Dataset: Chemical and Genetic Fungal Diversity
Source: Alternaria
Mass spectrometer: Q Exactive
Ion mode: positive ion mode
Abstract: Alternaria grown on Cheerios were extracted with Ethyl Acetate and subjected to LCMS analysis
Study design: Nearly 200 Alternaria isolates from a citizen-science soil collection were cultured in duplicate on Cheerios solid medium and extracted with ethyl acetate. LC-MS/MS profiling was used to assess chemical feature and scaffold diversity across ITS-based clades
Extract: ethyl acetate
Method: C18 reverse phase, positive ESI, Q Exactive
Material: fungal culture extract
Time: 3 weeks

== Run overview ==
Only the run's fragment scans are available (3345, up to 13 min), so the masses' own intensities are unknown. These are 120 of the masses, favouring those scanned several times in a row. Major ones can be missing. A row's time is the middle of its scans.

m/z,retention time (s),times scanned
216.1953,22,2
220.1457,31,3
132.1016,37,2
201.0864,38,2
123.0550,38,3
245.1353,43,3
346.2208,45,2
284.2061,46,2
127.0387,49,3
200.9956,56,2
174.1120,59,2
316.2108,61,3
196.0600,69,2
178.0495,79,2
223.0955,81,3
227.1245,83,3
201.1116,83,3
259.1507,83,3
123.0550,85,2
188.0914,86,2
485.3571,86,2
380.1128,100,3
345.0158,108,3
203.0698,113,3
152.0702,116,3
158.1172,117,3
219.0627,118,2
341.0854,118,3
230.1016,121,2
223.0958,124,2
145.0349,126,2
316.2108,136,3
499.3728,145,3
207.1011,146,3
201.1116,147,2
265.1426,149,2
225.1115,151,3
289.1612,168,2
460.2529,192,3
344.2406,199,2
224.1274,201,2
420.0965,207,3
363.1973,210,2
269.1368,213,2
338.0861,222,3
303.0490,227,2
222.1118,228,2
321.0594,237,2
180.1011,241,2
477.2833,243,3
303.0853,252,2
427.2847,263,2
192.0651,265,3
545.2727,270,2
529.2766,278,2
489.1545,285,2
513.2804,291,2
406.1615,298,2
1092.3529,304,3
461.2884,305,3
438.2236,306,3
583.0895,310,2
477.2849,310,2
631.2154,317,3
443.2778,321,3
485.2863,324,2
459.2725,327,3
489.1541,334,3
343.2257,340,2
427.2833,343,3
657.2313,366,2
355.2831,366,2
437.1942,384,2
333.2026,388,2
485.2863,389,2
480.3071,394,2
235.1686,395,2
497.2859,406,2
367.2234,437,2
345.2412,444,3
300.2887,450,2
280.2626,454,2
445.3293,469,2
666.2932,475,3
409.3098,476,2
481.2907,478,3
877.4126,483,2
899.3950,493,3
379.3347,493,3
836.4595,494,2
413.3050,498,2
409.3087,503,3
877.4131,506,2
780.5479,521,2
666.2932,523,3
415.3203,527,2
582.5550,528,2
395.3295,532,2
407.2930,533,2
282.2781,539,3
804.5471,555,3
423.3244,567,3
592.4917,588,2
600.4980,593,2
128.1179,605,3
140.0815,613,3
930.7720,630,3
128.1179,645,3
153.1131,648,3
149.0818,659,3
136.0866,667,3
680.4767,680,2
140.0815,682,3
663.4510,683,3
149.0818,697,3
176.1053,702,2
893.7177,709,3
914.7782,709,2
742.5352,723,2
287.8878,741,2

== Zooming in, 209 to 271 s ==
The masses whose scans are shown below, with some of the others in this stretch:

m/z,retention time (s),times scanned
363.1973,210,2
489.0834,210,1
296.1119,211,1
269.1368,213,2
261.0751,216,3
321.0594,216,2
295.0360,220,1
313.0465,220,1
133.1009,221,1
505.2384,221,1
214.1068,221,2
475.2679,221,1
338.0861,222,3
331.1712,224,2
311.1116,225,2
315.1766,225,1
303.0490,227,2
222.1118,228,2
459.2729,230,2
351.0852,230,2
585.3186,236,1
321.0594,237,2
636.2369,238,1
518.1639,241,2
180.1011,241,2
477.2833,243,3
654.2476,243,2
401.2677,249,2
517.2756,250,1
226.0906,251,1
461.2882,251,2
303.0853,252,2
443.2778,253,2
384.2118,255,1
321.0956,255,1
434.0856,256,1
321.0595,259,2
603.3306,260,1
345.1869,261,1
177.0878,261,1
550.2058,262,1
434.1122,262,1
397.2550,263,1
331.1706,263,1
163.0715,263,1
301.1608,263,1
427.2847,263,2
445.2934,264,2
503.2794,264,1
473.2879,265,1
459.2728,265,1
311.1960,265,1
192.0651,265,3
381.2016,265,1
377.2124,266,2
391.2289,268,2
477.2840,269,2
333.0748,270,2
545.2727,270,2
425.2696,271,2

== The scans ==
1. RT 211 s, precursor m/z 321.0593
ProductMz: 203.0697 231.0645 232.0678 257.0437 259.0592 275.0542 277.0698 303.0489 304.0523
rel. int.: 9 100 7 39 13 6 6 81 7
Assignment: Ion C15H13O8+, likely [M+H]+ of C15H12O8; structure open.
Peak assignments:
- 303.0489 C15H11O7+ (H2O lost)
- 277.0698 C14H13O6+ (CO2 lost)
- 275.0542 C14H11O6+ (CH2O2 lost)
- 259.0592 C14H11O5+ (CH2O3 lost)
- 257.0437 C14H9O5+ (CH2O2 + H2O lost)
- 231.0645 C13H11O4+ (C2H2O4 lost)
- 203.0697 C12H11O3+

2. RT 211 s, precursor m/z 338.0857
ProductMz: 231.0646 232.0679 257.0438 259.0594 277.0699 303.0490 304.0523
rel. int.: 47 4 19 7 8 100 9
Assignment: Composition C15H16NO8+; not identified further.
Peak assignments:
- 303.0490 C15H11O7+ (H2O + NH3 lost)
- 277.0699 C14H13O6+ (CH3NO2 lost)
- 259.0594 C14H11O5+ (CH5NO3 lost)
- 257.0438 C14H9O5+
- 231.0646 C13H11O4+

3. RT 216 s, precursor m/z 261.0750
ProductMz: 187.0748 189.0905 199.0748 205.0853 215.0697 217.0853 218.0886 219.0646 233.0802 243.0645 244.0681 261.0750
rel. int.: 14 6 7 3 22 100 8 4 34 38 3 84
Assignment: Composition C14H13O5+; not identified further.
Peak assignments:
- 261.0750 C14H13O5+ (precursor)
- 243.0645 C14H11O4+ (H2O lost)
- 233.0802 C13H13O4+ (CO lost)
- 219.0646 C12H11O4+ (C2H2O lost)
- 217.0853 C13H13O3+ (CO2 lost)
- 215.0697 C13H11O3+ (CH2O2 lost)
- 199.0748 C13H11O2+ (CH2O3 lost)
- 189.0905 C12H13O2+ (C2O3 lost)
- 187.0748 C12H11O2+ (C2H2O3 lost)

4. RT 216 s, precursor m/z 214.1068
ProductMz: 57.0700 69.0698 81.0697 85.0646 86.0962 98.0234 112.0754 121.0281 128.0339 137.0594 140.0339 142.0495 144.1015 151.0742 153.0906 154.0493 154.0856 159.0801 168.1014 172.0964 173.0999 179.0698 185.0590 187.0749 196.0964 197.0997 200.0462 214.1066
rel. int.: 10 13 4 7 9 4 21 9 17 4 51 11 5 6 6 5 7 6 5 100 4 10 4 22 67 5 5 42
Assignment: Ion C10H16NO4+, likely [M+H]+ of C10H15NO4; structure open.
Peak assignments:
- 214.1066 C10H16NO4+ (precursor)
- 196.0964 C10H14NO3+ (H2O lost)
- 179.0698 C10H11O3+ (H2O + NH3 lost)
- 172.0964 C8H14NO3+ (C2H2O lost)
- 168.1014 C9H14NO2+ (CH2O2 lost)
- 154.0856 C8H12NO2+ (C2H4O2 lost)
- 154.0493 C7H8NO3+ (C3H8O lost)
- 153.0906 C9H13O2+ (CH3NO2 lost)
- 151.0742 C9H11O2+ (CH5NO2 lost)
- 144.1015 C7H14NO2+ (C3H2O2 lost)
- 142.0495 C6H8NO3+ (C4H8O lost)
- 140.0339 C6H6NO3+ (C4H10O lost)
- 137.0594 C8H9O2+ (C2H7NO2 lost)
- 128.0339 C5H6NO3+ (C5H10O lost)
- 121.0281 C7H5O2+
- 112.0754 C6H10NO+
- 86.0962 C5H12N+
- 85.0646 C5H9O+
- 81.0697 C6H9+
- 69.0698 C5H9+
- 57.0700 C4H9+

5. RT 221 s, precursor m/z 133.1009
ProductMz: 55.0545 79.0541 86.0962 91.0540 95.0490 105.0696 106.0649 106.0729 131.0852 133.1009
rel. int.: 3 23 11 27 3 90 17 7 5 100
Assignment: Losses from the precursor: C2H4 to 105.0696, C3H6 to 91.0540. Small ions: 131.0852 C10H11+, 105.0696 C8H9+, 91.0540 C7H7+, 79.0541 C6H7+. Commonly read as 91.0540 (benzyl or tropylium), though other structures fit. Formula: undetermined. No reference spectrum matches.

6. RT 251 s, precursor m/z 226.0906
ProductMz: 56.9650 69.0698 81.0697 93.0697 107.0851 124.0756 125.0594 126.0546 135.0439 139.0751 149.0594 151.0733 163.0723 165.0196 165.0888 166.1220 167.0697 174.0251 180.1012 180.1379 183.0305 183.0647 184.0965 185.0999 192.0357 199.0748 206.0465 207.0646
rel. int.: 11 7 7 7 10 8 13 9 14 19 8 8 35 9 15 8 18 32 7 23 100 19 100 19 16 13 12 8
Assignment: Small ions: 166.1220 C10H16NO+, 139.0751 C8H11O2+, 126.0546 C6H8NO2+, 125.0594 C7H9O2+, 124.0756 C7H10NO+, 107.0851 C8H11+, 93.0697 C7H9+, 81.0697 C6H9+, 69.0698 C5H9+. Formula: undetermined. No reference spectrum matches.

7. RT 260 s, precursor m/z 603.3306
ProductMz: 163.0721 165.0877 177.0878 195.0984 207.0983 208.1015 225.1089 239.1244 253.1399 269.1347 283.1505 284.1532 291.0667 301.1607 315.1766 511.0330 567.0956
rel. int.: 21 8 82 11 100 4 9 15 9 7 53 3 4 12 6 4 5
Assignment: Formula: undetermined. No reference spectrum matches.

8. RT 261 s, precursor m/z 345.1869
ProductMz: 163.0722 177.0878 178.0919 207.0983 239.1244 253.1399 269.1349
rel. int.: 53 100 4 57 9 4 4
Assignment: Tentative composition C13H25N6O5+. This ion alone may not settle the call.
Peak assignments:
- 269.1349 C10H17N6O3+ (C3H8O2 lost)
- 239.1244 C9H15N6O2+
- 177.0878 C7H9N6+
- 163.0722 C6H7N6+

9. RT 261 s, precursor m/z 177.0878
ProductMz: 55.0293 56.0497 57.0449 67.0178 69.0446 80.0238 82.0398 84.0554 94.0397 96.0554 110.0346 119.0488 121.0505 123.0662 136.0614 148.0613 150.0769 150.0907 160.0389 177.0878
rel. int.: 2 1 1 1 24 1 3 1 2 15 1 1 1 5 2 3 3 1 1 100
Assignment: Ion C7H9N6+, likely [M+H]+ of C7H8N6; structure open.
Peak assignments:
- 177.0878 C7H9N6+ (precursor)
- 150.0769 C6H8N5+ (HCN lost)
- 148.0613 C6H6N5+ (CH3N lost)
- 136.0614 C5H6N5+ (C2H3N lost)
- 123.0662 C5H7N4+ (C2H2N2 lost)
- 121.0505 C5H5N4+ (C2H4N2 lost)
- 96.0554 C4H6N3+ (C3H3N3 lost)
- 94.0397 C4H4N3+ (C3H5N3 lost)
- 84.0554 C3H6N3+ (C4H3N3 lost)
- 82.0398 C3H4N3+ (C4H5N3 lost)
- 80.0238 C3H2N3+ (C4H7N3 lost)
- 69.0446 C3H5N2+
- 57.0449 C2H5N2+
- 56.0497 C3H6N+
- 55.0293 C2H3N2+

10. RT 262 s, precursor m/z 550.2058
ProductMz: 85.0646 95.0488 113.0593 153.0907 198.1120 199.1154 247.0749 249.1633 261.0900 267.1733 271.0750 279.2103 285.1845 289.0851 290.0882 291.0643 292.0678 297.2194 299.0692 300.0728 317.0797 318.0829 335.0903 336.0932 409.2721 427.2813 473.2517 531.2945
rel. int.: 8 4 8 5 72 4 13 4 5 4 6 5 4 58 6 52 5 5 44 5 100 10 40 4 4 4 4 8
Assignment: Small ions: 153.0907 C9H13O2+, 113.0593 C6H9O2+, 85.0646 C5H9O+. Formula: undetermined. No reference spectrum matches.

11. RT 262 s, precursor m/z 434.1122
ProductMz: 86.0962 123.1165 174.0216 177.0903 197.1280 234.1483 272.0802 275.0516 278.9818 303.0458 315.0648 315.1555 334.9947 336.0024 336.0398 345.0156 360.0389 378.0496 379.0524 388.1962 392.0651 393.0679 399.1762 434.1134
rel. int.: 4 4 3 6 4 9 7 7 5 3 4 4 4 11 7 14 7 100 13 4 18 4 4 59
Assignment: Losses from the precursor: C3H6 to 392.0651, C4H8 to 378.0496. Formula: undetermined. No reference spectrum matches.

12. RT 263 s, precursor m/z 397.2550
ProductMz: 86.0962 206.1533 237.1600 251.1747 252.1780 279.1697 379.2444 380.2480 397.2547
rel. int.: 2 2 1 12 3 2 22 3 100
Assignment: Losses from the precursor: H2O to 379.2444. Small ions: 86.0962 C5H12N+. Formula: undetermined. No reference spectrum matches.

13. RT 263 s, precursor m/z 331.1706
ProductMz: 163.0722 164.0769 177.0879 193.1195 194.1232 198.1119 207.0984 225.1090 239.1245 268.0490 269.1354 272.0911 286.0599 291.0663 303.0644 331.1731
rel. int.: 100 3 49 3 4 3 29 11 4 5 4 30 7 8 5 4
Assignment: Tentative composition C12H23N6O5+.
Peak assignments:
- 331.1731 C12H23N6O5+ (precursor)
- 269.1354 C10H17N6O3+ (C2H6O2 lost)
- 239.1245 C9H15N6O2+ (C3H8O3 lost)
- 225.1090 C8H13N6O2+
- 177.0879 C7H9N6+
- 163.0722 C6H7N6+
Chance of each structure:
- COCN(COC)c1nc(NC=O)nc(N(COC)COC)n1 as [M+H]+, p=0.08
- COCN(CO)c1nc(N(CO)COC)nc(N(CO)COC)n1 as [M+H-H2O]+, p=0.06
- COCN(CO)c1nc(N(CO)CO)nc(N(COC)COC)n1 as [M+H-H2O]+, p=0.03
- not listed, p=0.83

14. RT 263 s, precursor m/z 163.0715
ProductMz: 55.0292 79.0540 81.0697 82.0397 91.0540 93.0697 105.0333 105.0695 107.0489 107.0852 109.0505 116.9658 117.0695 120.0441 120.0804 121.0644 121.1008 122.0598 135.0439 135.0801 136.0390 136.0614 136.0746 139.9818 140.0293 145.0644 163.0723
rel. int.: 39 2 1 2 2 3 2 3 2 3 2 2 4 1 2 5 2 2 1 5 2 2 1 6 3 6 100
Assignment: Small ions: 109.0505 C4H5N4+, 107.0852 C8H11+, 93.0697 C7H9+, 82.0397 C3H4N3+, 79.0540 C6H7+, 55.0292 C2H3N2+. Formula: undetermined. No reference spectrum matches.

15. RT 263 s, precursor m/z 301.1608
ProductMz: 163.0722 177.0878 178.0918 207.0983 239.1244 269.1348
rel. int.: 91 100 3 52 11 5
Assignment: Ion C11H21N6O4+, likely [M+H]+ of C11H20N6O4; structure open.
Peak assignments:
- 269.1348 C10H17N6O3+ (CH4O lost)
- 239.1244 C9H15N6O2+ (C2H6O2 lost)
- 207.0983 C8H11N6O+
- 163.0722 C6H7N6+
Chance of each structure:
- COCNc1nc(N(CO)COC)nc(N(CO)COC)n1 as [M+H-H2O]+, p=0.18
- COCNc1nc(NC(C)=O)nc(N(COC)COC)n1 as [M+H]+, p=0.07
- COCN(CO)c1nc(NCO)nc(N(COC)COC)n1 as [M+H-H2O]+, p=0.06
- COCNc1nc(N(C)COC)nc(N(C=O)COC)n1 as [M+H]+, p=0.04
- not listed, p=0.65

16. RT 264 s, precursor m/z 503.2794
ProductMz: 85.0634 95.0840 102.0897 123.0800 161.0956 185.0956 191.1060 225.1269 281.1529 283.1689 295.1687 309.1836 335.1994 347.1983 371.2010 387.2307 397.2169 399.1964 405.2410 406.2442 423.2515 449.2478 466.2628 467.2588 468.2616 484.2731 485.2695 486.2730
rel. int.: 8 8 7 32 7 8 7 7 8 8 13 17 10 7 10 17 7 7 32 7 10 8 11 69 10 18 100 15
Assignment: Losses from the precursor: H2O to 485.2695, 2 H2O to 467.2588. Small ions: 123.0800 C8H11O+. Formula: undetermined. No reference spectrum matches.

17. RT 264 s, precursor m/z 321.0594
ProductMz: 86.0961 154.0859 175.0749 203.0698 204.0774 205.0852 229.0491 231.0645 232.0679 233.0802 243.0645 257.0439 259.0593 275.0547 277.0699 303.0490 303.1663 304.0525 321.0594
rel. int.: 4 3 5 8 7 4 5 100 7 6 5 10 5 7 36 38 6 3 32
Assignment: [M+H]+ of C15H12O8; a weak lead is alternarian acid, COc1cc(O)c(C(=O)O)c(-c2c(C)cc(C(=O)O)oc2=O)c1 or something close to it.
Peak assignments:
- 321.0594 C15H13O8+ (precursor)
- 303.0490 C15H11O7+ (H2O lost)
- 277.0699 C14H13O6+ (CO2 lost)
- 275.0547 C14H11O6+ (CH2O2 lost)
- 259.0593 C14H11O5+ (CH2O3 lost)
- 257.0439 C14H9O5+ (CH2O2 + H2O lost)
- 243.0645 C14H11O4+ (CH2O4 lost)
- 233.0802 C13H13O4+ (C2O4 lost)
- 231.0645 C13H11O4+ (C2H2O4 lost)
- 229.0491 C13H9O4+ (C2H4O4 lost)
- 205.0852 C12H13O3+
- 203.0698 C12H11O3+
- 175.0749 C11H11O2+
Chance of each structure for C15H12O8 [M+H]+:
- alternarian acid, COc1cc(O)c(C(=O)O)c(-c2c(C)cc(C(=O)O)oc2=O)c1, p=0.10
- Alternatain B, COc1cc(O)c(C(=O)O)c(-c2cc(=O)oc(C(=O)O)c2C)c1, p=0.05
- not listed, p=0.85

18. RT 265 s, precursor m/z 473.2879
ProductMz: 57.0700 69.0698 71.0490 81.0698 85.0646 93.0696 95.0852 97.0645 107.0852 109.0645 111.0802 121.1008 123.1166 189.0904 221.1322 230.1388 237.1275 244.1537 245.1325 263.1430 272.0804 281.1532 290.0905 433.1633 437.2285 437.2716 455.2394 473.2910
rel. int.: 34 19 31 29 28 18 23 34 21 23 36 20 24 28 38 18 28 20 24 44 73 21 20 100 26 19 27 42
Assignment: Ion C28H41O6+, likely [M+H]+ of C28H40O6; structure open.
Peak assignments:
- 473.2910 C28H41O6+ (precursor)
- 281.1532 C19H21O2+
- 245.1325 C19H17+
- 237.1275 C17H17O+
- 221.1322 C17H17+
- 189.0904 C12H13O2+
- 123.1166 C9H15+
- 121.1008 C9H13+
- 111.0802 C7H11O+
- 109.0645 C7H9O+
- 107.0852 C8H11+
- 97.0645 C6H9O+
- 95.0852 C7H11+
- 93.0696 C7H9+
- 85.0646 C5H9O+
- 81.0698 C6H9+
- 71.0490 C4H7O+
- 69.0698 C5H9+
- 57.0700 C4H9+

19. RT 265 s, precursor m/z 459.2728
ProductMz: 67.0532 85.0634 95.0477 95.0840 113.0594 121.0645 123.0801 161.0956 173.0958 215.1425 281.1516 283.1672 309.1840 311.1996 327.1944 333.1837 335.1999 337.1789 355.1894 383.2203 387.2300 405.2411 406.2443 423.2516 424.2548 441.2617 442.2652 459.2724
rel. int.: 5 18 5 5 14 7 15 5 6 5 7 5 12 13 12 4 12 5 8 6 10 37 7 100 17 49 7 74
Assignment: Ion C27H39O6+, likely [M+H]+ of C27H38O6; structure open.
Peak assignments:
- 459.2724 C27H39O6+ (precursor)
- 441.2617 C27H37O5+ (H2O lost)
- 423.2516 C27H35O4+ (2 H2O lost)
- 405.2411 C27H33O3+ (3 H2O lost)
- 387.2300 C27H31O2+
- 383.2203 C24H31O4+ (C3H8O2 lost)
- 355.1894 C22H27O4+
- 327.1944 C21H27O3+
- 311.1996 C21H27O2+
- 309.1840 C21H25O2+
- 215.1425 C15H19O+
- 173.0958 C12H13O+
- 161.0956 C11H13O+
- 123.0801 C8H11O+
- 121.0645 C8H9O+
- 113.0594 C6H9O2+
- 67.0532 C5H7+

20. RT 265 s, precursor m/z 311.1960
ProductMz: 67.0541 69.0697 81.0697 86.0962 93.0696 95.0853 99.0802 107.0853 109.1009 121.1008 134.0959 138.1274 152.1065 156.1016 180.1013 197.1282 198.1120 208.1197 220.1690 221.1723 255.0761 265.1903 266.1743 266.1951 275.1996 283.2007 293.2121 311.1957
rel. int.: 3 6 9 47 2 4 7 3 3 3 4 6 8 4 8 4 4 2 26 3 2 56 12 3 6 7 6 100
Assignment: Tentative composition C16H27N2O4+. This scan alone may not settle the call.
Peak assignments:
- 311.1957 C16H27N2O4+ (precursor)
- 283.2007 C15H27N2O3+ (CO lost)
- 266.1743 C15H24NO3+ (CH3NO lost)
- 265.1903 C15H25N2O2+ (CH2O2 lost)
- 220.1690 C14H22NO+ (C2H5NO3 lost)
- 198.1120 C10H16NO3+
- 197.1282 C10H17N2O2+
- 180.1013 C10H14NO2+
- 156.1016 C8H14NO2+
- 152.1065 C9H14NO+
- 138.1274 C9H16N+
- 134.0959 C9H12N+
- 121.1008 C9H13+
- 109.1009 C8H13+
- 107.0853 C8H11+
- 99.0802 C6H11O+
- 95.0853 C7H11+
- 93.0696 C7H9+
- 86.0962 C5H12N+
- 81.0697 C6H9+
- 69.0697 C5H9+
- 67.0541 C5H7+

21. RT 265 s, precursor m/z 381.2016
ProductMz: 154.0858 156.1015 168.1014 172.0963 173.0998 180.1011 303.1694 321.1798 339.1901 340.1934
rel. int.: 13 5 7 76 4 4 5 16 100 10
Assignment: Tentative composition C19H29N2O6+.
Peak assignments:
- 339.1901 C17H27N2O5+ (C2H2O lost)
- 321.1798 C17H25N2O4+ (C2H4O2 lost)
- 303.1694 C17H23N2O3+ (C2H6O3 lost)
- 172.0963 C8H14NO3+
- 168.1014 C9H14NO2+
- 156.1015 C8H14NO2+
- 154.0858 C8H12NO2+

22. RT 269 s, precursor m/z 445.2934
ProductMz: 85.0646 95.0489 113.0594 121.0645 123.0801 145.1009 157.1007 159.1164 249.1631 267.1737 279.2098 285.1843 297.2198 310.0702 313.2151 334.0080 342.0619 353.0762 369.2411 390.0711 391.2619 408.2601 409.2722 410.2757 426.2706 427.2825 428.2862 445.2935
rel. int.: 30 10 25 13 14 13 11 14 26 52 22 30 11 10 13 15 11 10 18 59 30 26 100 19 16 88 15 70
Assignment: Ion C27H41O5+, likely [M+H]+ of C27H40O5; structure open. Likely class: Steroids and steroid derivatives.
Peak assignments:
- 445.2935 C27H41O5+ (precursor)
- 427.2825 C27H39O4+ (H2O lost)
- 409.2722 C27H37O3+ (2 H2O lost)
- 391.2619 C27H35O2+ (3 H2O lost)
- 369.2411 C24H33O3+ (C3H8O2 lost)
- 313.2151 C21H29O2+
- 297.2198 C21H29O+
- 285.1843 C19H25O2+
- 279.2098 C21H27+
- 267.1737 C19H23O+
- 159.1164 C12H15+
- 157.1007 C12H13+
- 145.1009 C11H13+
- 123.0801 C8H11O+
- 121.0645 C8H9O+
- 113.0594 C6H9O2+
- 95.0489 C6H7O+
- 85.0646 C5H9O+

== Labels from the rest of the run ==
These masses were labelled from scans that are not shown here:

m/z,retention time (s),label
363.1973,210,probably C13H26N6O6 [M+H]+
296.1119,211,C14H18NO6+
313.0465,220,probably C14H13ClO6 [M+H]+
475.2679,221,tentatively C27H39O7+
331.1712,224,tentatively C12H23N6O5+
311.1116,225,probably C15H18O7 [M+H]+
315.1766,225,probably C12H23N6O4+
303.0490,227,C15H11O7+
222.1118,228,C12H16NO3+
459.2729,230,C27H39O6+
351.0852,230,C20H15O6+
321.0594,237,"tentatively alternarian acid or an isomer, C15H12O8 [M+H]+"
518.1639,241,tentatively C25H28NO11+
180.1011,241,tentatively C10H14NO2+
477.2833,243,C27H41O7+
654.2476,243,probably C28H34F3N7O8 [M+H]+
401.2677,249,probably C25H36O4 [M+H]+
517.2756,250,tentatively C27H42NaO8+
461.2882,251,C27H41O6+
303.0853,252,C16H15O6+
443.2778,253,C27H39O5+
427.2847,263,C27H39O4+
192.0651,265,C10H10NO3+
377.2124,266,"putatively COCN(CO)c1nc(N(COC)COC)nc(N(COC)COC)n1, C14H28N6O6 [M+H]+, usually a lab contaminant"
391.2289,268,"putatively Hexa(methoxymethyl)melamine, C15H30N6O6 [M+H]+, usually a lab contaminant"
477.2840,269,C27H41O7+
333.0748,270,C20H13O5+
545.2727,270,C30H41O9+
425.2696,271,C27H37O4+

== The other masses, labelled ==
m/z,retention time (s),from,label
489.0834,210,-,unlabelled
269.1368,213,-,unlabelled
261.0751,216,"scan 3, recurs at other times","C14H13O5+ (perhaps background, or a peak's tail)"
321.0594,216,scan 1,probably C15H12O8 [M+H]+
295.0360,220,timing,probably [M+H-H2O]+ of the molecule that gives 313.0465 (C14H13ClO6)
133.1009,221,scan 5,unlabelled
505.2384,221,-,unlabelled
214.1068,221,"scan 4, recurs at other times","probably C10H15NO4 [M+H]+ (perhaps background, or a peak's tail)"
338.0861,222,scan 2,C15H16NO8+
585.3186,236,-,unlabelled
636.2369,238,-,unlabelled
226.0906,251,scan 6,unlabelled
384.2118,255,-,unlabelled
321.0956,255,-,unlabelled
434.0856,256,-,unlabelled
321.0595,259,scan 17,"tentatively alternarian acid or an isomer, C15H12O8 [M+H]+"
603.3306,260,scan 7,unlabelled
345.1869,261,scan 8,tentatively C13H25N6O5+
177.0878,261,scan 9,probably C7H8N6 [M+H]+
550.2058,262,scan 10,unlabelled
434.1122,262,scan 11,unlabelled
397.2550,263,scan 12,unlabelled
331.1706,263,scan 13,tentatively C12H23N6O5+
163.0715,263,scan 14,unlabelled
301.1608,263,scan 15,probably C11H20N6O4 [M+H]+
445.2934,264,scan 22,probably C27H40O5 [M+H]+
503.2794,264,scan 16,unlabelled
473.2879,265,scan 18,probably C28H40O6 [M+H]+
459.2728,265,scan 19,probably C27H38O6 [M+H]+
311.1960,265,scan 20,tentatively C16H27N2O4+
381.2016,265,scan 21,tentatively C19H29N2O6+

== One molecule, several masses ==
- At 220 s, 2 masses probably come from one molecule, C14H13ClO6: 313.0465 [M+H]+ and 295.0360 [M+H-H2O]+.